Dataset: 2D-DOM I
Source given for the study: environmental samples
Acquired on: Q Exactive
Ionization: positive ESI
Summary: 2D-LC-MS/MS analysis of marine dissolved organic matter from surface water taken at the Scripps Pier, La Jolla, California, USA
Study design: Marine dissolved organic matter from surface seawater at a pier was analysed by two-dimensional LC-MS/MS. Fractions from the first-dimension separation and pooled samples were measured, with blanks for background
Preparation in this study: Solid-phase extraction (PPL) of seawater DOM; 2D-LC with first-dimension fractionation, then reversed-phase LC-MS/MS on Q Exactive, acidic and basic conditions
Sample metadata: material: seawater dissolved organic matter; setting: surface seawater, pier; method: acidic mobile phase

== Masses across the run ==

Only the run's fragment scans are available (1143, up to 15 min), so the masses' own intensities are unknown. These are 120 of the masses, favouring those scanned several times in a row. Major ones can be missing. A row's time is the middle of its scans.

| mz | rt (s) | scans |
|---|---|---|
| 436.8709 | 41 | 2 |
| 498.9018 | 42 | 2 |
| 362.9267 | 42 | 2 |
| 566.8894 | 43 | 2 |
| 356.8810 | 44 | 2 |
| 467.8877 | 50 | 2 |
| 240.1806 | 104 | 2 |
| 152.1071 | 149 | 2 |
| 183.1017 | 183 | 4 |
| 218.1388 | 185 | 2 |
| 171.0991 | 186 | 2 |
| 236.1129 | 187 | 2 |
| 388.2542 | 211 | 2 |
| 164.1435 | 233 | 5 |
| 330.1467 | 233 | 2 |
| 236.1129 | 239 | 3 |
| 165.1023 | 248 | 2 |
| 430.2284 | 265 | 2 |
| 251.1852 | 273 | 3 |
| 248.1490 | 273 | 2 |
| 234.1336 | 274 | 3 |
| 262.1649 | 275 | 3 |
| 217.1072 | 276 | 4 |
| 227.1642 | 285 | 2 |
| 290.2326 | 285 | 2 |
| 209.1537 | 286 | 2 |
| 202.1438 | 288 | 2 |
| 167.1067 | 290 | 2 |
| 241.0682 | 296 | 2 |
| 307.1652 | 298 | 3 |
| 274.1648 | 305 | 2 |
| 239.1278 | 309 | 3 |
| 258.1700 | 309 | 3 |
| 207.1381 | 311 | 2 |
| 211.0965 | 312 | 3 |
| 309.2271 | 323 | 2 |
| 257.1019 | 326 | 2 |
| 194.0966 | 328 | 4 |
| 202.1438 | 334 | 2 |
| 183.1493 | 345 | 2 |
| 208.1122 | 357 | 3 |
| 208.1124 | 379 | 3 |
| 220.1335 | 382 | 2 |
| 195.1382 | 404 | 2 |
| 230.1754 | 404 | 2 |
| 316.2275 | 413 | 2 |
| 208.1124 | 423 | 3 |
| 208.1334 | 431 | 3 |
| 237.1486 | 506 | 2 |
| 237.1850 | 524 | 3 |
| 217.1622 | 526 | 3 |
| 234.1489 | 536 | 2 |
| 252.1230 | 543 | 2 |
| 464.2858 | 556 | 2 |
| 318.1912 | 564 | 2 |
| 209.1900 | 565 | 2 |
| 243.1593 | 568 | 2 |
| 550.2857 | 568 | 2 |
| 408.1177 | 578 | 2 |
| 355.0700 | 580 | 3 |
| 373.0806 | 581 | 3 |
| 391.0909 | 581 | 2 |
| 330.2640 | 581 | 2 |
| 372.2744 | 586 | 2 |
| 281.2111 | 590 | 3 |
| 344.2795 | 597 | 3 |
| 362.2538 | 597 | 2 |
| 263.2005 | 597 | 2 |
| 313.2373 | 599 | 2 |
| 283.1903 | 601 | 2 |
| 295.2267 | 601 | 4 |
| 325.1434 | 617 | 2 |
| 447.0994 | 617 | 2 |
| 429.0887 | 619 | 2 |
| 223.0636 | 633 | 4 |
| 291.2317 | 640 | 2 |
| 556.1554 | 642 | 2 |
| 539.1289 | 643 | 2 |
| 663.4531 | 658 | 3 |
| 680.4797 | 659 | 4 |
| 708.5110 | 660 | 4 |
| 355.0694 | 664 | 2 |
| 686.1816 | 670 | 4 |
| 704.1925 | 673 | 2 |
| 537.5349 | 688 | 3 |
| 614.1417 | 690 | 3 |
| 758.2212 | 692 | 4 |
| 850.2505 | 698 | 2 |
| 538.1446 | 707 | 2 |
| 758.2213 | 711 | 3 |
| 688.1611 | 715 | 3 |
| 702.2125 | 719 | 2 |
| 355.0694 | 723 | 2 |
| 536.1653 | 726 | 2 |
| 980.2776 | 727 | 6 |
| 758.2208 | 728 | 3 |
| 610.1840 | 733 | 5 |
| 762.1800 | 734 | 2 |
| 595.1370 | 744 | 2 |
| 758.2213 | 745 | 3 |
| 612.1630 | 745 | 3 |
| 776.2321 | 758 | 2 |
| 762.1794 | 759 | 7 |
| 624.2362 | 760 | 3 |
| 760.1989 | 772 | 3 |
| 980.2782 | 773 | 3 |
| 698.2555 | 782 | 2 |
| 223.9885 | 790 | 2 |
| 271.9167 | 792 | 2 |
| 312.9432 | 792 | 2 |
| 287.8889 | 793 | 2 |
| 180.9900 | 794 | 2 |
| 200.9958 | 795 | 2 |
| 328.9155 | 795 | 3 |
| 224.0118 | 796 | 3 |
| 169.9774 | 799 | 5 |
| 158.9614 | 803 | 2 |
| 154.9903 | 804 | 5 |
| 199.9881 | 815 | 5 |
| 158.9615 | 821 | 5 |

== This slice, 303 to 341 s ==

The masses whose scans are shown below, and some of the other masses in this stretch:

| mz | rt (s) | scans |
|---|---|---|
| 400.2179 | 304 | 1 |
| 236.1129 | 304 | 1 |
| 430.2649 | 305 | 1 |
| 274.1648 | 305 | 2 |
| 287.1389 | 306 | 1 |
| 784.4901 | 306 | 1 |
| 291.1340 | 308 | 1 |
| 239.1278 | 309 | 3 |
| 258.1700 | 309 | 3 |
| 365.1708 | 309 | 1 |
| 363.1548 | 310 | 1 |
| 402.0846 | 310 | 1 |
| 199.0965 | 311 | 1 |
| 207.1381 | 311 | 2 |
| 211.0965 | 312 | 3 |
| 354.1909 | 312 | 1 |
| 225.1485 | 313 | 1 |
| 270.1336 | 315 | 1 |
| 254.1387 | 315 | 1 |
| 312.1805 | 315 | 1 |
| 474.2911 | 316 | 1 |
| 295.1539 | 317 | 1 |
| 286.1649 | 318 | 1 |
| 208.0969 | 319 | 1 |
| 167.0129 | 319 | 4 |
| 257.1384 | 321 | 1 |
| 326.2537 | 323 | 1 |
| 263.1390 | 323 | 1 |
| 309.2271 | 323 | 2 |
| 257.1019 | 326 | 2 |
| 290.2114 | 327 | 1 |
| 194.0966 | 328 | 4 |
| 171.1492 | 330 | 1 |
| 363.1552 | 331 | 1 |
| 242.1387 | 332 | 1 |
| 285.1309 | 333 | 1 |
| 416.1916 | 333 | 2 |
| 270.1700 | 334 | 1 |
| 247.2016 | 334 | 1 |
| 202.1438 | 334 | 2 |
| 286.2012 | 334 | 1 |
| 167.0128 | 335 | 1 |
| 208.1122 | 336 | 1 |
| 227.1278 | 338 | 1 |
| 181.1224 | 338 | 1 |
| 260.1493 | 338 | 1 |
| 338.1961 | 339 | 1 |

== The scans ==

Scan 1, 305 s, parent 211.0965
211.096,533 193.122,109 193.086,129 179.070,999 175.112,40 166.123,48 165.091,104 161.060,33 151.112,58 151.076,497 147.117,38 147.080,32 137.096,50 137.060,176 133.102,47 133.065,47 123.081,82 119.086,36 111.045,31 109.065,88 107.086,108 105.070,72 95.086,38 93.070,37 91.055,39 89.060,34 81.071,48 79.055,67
C11H15O4+; most likely C11H14O4 as [M+H]+. No structure assigned.
Assigned peaks: m/z 211.096 C11H15O4+ precursor; m/z 193.086 C11H13O3+ loss of H2O; m/z 179.070 C10H11O3+ loss of CH4O; m/z 165.091 C10H13O2+ loss of CH2O2; m/z 151.076 C9H11O2+ loss of C2H4O2; m/z 137.096 C9H13O+ loss of C2H2O3; m/z 137.060 C8H9O2+ loss of C3H6O2; m/z 133.102 C10H13+ loss of CH2O4; m/z 133.065 C9H9O+ loss of C2H6O3; m/z 123.081 C8H11O+ loss of C3H4O3; m/z 109.065 C7H9O+ loss of C4H6O3; m/z 107.086 C8H11+ loss of C3H4O4; m/z 105.070 C8H9+ loss of C3H6O4; m/z 81.071 C6H9+ loss of C5H6O4; m/z 79.055 C6H7+ loss of C5H8O4

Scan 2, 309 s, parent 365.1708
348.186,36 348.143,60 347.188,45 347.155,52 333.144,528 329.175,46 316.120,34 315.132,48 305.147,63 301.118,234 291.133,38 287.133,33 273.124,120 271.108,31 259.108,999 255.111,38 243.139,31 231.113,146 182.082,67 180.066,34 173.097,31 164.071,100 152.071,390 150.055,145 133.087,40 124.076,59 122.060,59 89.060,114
C18H25N2O6+; most likely C18H24N2O6 as [M+H]+. No structure assigned.
Assigned peaks: m/z 333.144 C17H21N2O5+ loss of CH4O; m/z 273.124 C15H17N2O3+ loss of C3H8O3; m/z 259.108 C14H15N2O3+ loss of C4H10O3; m/z 231.113 C13H15N2O2+ loss of C5H10O4; m/z 182.082 C9H12NO3+ loss of C9H13NO3; m/z 164.071 C9H10NO2+; m/z 152.071 C8H10NO2+; m/z 150.055 C8H8NO2+; m/z 133.087 C6H13O3+; m/z 124.076 C7H10NO+; m/z 122.060 C7H8NO+; m/z 89.060 C4H9O2+

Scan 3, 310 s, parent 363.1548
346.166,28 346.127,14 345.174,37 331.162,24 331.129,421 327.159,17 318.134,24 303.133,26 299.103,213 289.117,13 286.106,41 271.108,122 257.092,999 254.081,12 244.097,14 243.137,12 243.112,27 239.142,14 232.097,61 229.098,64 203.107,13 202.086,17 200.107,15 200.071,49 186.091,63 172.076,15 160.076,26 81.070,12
C18H23N2O6+; most likely C18H22N2O6 as [M+H]+. No structure assigned.
Assigned peaks: m/z 331.129 C17H19N2O5+ loss of CH4O; m/z 299.103 C16H15N2O4+; m/z 271.108 C15H15N2O3+ loss of C3H8O3; m/z 257.092 C14H13N2O3+ loss of C4H10O3; m/z 232.097 C13H14NO3+ loss of C5H9NO3; m/z 229.098 C13H13N2O2+ loss of C5H10O4; m/z 200.071 C12H10NO2+ loss of C6H13NO4; m/z 186.091 C12H12NO+ loss of C6H11NO5

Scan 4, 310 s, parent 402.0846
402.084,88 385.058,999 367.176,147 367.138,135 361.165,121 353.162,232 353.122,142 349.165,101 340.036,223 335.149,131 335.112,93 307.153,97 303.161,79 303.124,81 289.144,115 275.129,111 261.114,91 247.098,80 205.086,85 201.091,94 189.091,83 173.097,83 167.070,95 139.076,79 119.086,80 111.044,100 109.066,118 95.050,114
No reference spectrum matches. Ranked ion formulas (unconfirmed): C17H21FNO5S2+ 0.10. Losses from the precursor: NH3 to 385.058. Low-mass fragments fit 119.086 C9H11+, 111.044 C6H7O2+, 109.066 C7H9O+, 95.050 C6H7O+.

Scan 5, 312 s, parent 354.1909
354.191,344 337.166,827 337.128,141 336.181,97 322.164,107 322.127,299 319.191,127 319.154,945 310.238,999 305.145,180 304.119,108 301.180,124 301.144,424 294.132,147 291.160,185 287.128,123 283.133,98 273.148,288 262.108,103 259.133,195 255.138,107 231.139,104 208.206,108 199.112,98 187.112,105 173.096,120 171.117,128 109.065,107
The ion is C18H28NO6+.
Assigned peaks: m/z 354.191 C18H28NO6+ precursor; m/z 337.166 C18H25O6+ loss of NH3; m/z 336.181 C18H26NO5+ loss of H2O; m/z 319.154 C18H23O5+ loss of H2O + NH3; m/z 301.144 C18H21O4+ loss of 2 H2O + NH3; m/z 291.160 C17H23O4+ loss of CH5NO2; m/z 287.128 C17H19O4+; m/z 283.133 C18H19O3+; m/z 273.148 C17H21O3+; m/z 259.133 C16H19O3+; m/z 255.138 C17H19O2+; m/z 231.139 C15H19O2+ loss of C3H9NO4; m/z 208.206 C14H26N+ loss of C4H2O6; m/z 187.112 C13H15O+ loss of C5H13NO5; m/z 173.096 C12H13O+ loss of C6H15NO5; m/z 171.117 C13H15+ loss of C5H13NO6; m/z 109.065 C7H9O+

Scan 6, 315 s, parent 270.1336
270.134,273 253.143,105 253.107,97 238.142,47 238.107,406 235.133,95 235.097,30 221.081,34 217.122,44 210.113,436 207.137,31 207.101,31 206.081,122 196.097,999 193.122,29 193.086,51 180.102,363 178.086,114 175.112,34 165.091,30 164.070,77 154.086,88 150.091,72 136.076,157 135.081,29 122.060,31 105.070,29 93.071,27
The ion is C13H20NO5+.
Assigned peaks: m/z 270.134 C13H20NO5+ precursor; m/z 253.107 C13H17O5+ loss of NH3; m/z 238.107 C12H16NO4+ loss of CH4O; m/z 210.113 C11H16NO3+ loss of C2H4O2; m/z 206.081 C11H12NO3+; m/z 196.097 C10H14NO3+ loss of C3H6O2; m/z 193.086 C11H13O3+ loss of C2H7NO2; m/z 180.102 C10H14NO2+ loss of C3H6O3; m/z 178.086 C10H12NO2+ loss of C3H8O3; m/z 164.070 C9H10NO2+ loss of C4H10O3; m/z 154.086 C8H12NO2+ loss of C5H8O3; m/z 150.091 C9H12NO+ loss of C4H8O4; m/z 136.076 C8H10NO+ loss of C5H10O4

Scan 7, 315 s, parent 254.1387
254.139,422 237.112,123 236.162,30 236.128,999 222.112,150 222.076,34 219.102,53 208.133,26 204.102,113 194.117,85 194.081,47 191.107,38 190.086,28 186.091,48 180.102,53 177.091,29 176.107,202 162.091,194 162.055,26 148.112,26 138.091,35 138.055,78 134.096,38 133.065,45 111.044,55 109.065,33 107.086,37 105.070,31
The ion is C13H20NO4+.
Assigned peaks: m/z 254.139 C13H20NO4+ precursor; m/z 236.128 C13H18NO3+ loss of H2O; m/z 219.102 C13H15O3+ loss of H2O + NH3; m/z 204.102 C12H14NO2+; m/z 186.091 C12H12NO+; m/z 180.102 C10H14NO2+ loss of C3H6O2; m/z 176.107 C11H14NO+ loss of C2H6O3; m/z 162.091 C10H12NO+ loss of C3H8O3; m/z 138.055 C7H8NO2+ loss of C6H12O2; m/z 133.065 C9H9O+ loss of C4H11NO3; m/z 111.044 C6H7O2+ loss of C7H13NO2

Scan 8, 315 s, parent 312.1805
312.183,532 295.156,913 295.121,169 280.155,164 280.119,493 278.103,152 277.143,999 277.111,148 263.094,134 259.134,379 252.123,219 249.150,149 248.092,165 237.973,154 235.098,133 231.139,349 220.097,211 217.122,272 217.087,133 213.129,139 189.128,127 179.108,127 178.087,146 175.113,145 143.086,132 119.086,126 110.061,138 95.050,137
The ion is C16H26NO5+.
Assigned peaks: m/z 312.183 C16H26NO5+ precursor; m/z 280.155 C15H22NO4+ loss of CH4O; m/z 277.143 C16H21O4+ loss of H2O + NH3; m/z 259.134 C16H19O3+ loss of 2 H2O + NH3; m/z 249.150 C15H21O3+ loss of CH5NO2; m/z 231.139 C15H19O2+; m/z 217.122 C14H17O2+; m/z 217.087 C13H13O3+; m/z 213.129 C15H17O+; m/z 189.128 C13H17O+ loss of C3H9NO4; m/z 179.108 C11H15O2+ loss of C5H11NO3; m/z 178.087 C10H12NO2+ loss of C6H14O3; m/z 175.113 C12H15O+ loss of C4H11NO4; m/z 143.086 C11H11+; m/z 119.086 C9H11+ loss of C7H15NO5; m/z 95.050 C6H7O+

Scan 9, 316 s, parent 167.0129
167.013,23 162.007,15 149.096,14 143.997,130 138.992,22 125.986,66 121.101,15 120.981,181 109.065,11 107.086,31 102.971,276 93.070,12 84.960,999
Likely inorganic or metal-containing ion.

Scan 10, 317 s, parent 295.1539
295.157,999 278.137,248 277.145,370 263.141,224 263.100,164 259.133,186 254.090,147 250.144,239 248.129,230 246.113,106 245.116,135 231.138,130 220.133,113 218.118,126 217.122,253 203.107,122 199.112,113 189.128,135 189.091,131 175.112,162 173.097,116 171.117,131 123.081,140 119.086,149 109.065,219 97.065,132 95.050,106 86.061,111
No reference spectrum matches. Formula: undetermined. Losses from the precursor: H2O to 277.145, 2 H2O to 259.133, CH2O2 + H2O to 231.138. Low-mass fragments fit 171.117 C13H15+, 123.081 C8H11O+, 119.086 C9H11+, 109.065 C7H9O+, 97.065 C6H9O+, 95.050 C6H7O+, 86.061 C4H8NO+.

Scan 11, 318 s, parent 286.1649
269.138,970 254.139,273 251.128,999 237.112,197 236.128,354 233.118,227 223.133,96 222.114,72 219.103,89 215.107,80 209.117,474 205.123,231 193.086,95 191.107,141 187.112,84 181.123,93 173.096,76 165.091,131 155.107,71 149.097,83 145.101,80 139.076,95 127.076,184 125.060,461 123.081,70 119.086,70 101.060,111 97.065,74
The ion is C14H24NO5+.
Assigned peaks: m/z 269.138 C14H21O5+ loss of NH3; m/z 254.139 C13H20NO4+ loss of CH4O; m/z 251.128 C14H19O4+ loss of H2O + NH3; m/z 237.112 C13H17O4+; m/z 236.128 C13H18NO3+; m/z 233.118 C14H17O3+ loss of 2 H2O + NH3; m/z 223.133 C13H19O3+ loss of CH5NO2; m/z 222.114 C12H16NO3+; m/z 219.103 C13H15O3+; m/z 215.107 C14H15O2+; m/z 209.117 C12H17O3+ loss of C2H7NO2; m/z 205.123 C13H17O2+; m/z 193.086 C11H13O3+; m/z 191.107 C12H15O2+; m/z 187.112 C13H15O+; m/z 181.123 C11H17O2+ loss of C3H7NO3; m/z 173.096 C12H13O+; m/z 165.091 C10H13O2+ loss of C4H11NO3; m/z 155.107 C9H15O2+ loss of C5H9NO3; m/z 149.097 C10H13O+ loss of C4H11NO4; m/z 145.101 C11H13+; m/z 139.076 C8H11O2+ loss of C6H13NO3; m/z 127.076 C7H11O2+ loss of C7H13NO3; m/z 125.060 C7H9O2+ loss of C7H15NO3; m/z 123.081 C8H11O+ loss of C6H13NO4; m/z 119.086 C9H11+ loss of C5H13NO5; m/z 101.060 C5H9O2+ loss of C9H15NO3; m/z 97.065 C6H9O+ loss of C8H15NO4

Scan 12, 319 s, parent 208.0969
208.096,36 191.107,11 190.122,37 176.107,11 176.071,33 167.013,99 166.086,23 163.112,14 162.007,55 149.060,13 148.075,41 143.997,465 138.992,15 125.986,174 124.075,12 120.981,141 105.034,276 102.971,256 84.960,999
Tentative composition C11H14NO3+. The call may need more than this one scan. Some main peaks are unassigned, so the spectrum may be mixed.

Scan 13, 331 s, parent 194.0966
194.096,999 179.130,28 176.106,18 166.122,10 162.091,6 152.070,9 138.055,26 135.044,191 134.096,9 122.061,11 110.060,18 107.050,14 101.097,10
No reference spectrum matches. Formula: undetermined. Low-mass fragments fit 101.097 C6H13O+.

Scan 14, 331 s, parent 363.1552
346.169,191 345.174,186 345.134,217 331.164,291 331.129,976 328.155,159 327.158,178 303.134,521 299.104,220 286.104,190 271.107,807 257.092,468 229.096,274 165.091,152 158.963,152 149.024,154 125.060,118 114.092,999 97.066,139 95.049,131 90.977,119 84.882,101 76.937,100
Tentative composition C18H23N2O6+.
Assigned peaks: m/z 331.129 C17H19N2O5+ loss of CH4O; m/z 303.134 C16H19N2O4+ loss of C2H4O2; m/z 299.104 C16H15N2O4+; m/z 257.092 C14H13N2O3+ loss of C4H10O3; m/z 165.091 C10H13O2+ loss of C8H10N2O4; m/z 149.024 C8H5O3+; m/z 125.060 C7H9O2+; m/z 114.092 C6H12NO+; m/z 97.066 C6H9O+; m/z 95.049 C6H7O+

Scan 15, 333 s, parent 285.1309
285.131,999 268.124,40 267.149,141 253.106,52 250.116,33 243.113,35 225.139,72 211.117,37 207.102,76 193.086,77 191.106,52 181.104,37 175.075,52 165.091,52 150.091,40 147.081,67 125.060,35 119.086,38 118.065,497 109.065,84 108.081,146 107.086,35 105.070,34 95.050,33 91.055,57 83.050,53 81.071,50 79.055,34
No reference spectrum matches. Formula: undetermined. Losses from the precursor: CH4O to 253.106. Low-mass fragments fit 119.086 C9H11+, 118.065 C8H8N+, 109.065 C7H9O+, 108.081 C7H10N+, 107.086 C8H11+, 105.070 C8H9+, 95.050 C6H7O+, 91.055 C7H7+, 83.050 C5H7O+, 81.071 C6H9+, 79.055 C6H7+.

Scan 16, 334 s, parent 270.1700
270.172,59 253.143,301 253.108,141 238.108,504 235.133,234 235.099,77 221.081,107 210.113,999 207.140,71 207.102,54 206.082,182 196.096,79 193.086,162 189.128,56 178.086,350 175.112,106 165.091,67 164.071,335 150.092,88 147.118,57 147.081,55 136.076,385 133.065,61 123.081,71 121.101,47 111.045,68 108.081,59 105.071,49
Tentative composition C14H24NO4+.
Assigned peaks: m/z 270.172 C14H24NO4+ precursor; m/z 253.143 C14H21O4+ loss of NH3; m/z 235.133 C14H19O3+ loss of H2O + NH3; m/z 210.113 C11H16NO3+ loss of C3H8O; m/z 207.102 C12H15O3+; m/z 193.086 C11H13O3+; m/z 189.128 C13H17O+; m/z 175.112 C12H15O+; m/z 165.091 C10H13O2+ loss of C4H11NO2; m/z 150.092 C9H12NO+ loss of C5H12O3; m/z 147.118 C11H15+ loss of C3H9NO4; m/z 147.081 C10H11O+; m/z 136.076 C8H10NO+ loss of C6H14O3; m/z 133.065 C9H9O+; m/z 123.081 C8H11O+ loss of C6H13NO3; m/z 121.101 C9H13+ loss of C5H11NO4; m/z 111.045 C6H7O2+ loss of C8H17NO2; m/z 108.081 C7H10N+ loss of C7H14O4; m/z 105.071 C8H9+ loss of C6H15NO4

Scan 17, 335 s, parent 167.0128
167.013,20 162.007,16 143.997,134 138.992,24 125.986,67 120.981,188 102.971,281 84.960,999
Likely inorganic or metal-containing ion.

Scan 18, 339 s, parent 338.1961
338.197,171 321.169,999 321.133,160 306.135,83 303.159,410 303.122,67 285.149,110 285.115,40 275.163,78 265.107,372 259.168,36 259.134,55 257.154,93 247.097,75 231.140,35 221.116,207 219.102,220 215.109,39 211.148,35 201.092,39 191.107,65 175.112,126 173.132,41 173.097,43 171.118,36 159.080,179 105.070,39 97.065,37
C18H28NO5+; most likely C18H24O5 as [M+NH4]+. No structure assigned.
Assigned peaks: m/z 338.197 C18H28NO5+ precursor; m/z 303.159 C18H23O4+ loss of H2O + NH3; m/z 285.149 C18H21O3+ loss of 2 H2O + NH3; m/z 265.107 C14H17O5+ loss of C4H11N; m/z 259.134 C16H19O3+; m/z 257.154 C17H21O2+; m/z 219.102 C13H15O3+ loss of C5H13NO2; m/z 191.107 C12H15O2+ loss of C6H13NO3; m/z 175.112 C12H15O+ loss of C6H13NO4; m/z 173.132 C13H17+ loss of C5H11NO5; m/z 173.097 C12H13O+ loss of C6H15NO4; m/z 159.080 C11H11O+ loss of C7H17NO4

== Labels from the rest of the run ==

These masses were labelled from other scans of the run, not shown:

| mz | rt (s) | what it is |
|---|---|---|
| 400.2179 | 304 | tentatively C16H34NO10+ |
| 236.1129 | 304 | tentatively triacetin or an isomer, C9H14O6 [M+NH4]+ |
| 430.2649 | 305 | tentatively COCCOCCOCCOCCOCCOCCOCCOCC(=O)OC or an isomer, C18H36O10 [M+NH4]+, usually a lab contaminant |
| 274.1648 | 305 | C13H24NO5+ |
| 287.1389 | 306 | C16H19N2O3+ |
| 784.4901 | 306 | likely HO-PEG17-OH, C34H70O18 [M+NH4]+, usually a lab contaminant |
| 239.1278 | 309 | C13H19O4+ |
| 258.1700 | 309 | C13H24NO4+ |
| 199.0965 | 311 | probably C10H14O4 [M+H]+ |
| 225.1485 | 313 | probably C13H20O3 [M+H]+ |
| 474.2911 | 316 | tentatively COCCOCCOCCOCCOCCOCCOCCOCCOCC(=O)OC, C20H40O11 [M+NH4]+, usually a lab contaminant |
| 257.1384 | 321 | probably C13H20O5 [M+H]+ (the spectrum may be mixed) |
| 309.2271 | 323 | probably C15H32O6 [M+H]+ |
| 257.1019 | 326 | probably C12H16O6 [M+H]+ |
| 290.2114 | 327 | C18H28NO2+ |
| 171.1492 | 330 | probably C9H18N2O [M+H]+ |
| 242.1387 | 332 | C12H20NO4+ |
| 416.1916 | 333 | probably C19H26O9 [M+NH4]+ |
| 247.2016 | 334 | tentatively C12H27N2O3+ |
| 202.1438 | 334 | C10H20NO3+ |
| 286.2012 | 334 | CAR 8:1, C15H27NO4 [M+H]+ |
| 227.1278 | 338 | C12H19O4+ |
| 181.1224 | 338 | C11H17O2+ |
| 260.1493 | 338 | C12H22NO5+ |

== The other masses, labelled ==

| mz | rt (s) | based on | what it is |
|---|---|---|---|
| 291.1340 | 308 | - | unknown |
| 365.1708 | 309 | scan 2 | probably C18H24N2O6 [M+H]+ |
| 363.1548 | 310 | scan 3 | probably C18H22N2O6 [M+H]+ |
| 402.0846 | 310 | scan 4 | unknown |
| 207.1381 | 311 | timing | probably [M+H-H2O]+ of the molecule that gives 225.1485 (C13H20O3) |
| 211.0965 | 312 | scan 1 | probably C11H14O4 [M+H]+ |
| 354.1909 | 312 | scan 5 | C18H28NO6+ |
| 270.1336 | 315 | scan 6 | C13H20NO5+ |
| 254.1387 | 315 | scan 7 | C13H20NO4+ |
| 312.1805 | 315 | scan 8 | C16H26NO5+ |
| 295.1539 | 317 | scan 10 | unknown |
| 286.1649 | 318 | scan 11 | C14H24NO5+ |
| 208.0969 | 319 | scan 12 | tentatively C11H14NO3+ (the spectrum may be mixed) |
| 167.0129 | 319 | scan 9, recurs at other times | probably an inorganic or metal-containing ion (perhaps background, or a peak's tail) |
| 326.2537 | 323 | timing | probably [M+NH4]+ of the molecule that gives 309.2271 (C15H32O6) |
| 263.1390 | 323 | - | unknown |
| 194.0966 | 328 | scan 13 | unknown |
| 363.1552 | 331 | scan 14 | tentatively C18H23N2O6+ |
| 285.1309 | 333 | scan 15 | unknown |
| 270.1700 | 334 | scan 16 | tentatively C14H24NO4+ |
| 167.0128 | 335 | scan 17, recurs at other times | probably an inorganic or metal-containing ion (perhaps background, or a peak's tail) |
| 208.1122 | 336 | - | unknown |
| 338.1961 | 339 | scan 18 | probably C18H24O5 [M+NH4]+ |

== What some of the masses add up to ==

- At 313 s, 2 masses probably come from one molecule, C13H20O3: 225.1485 [M+H]+ and 207.1381 [M+H-H2O]+.
- At 323 s, 2 masses probably come from one molecule, C15H32O6: 309.2271 [M+H]+ and 326.2537 [M+NH4]+.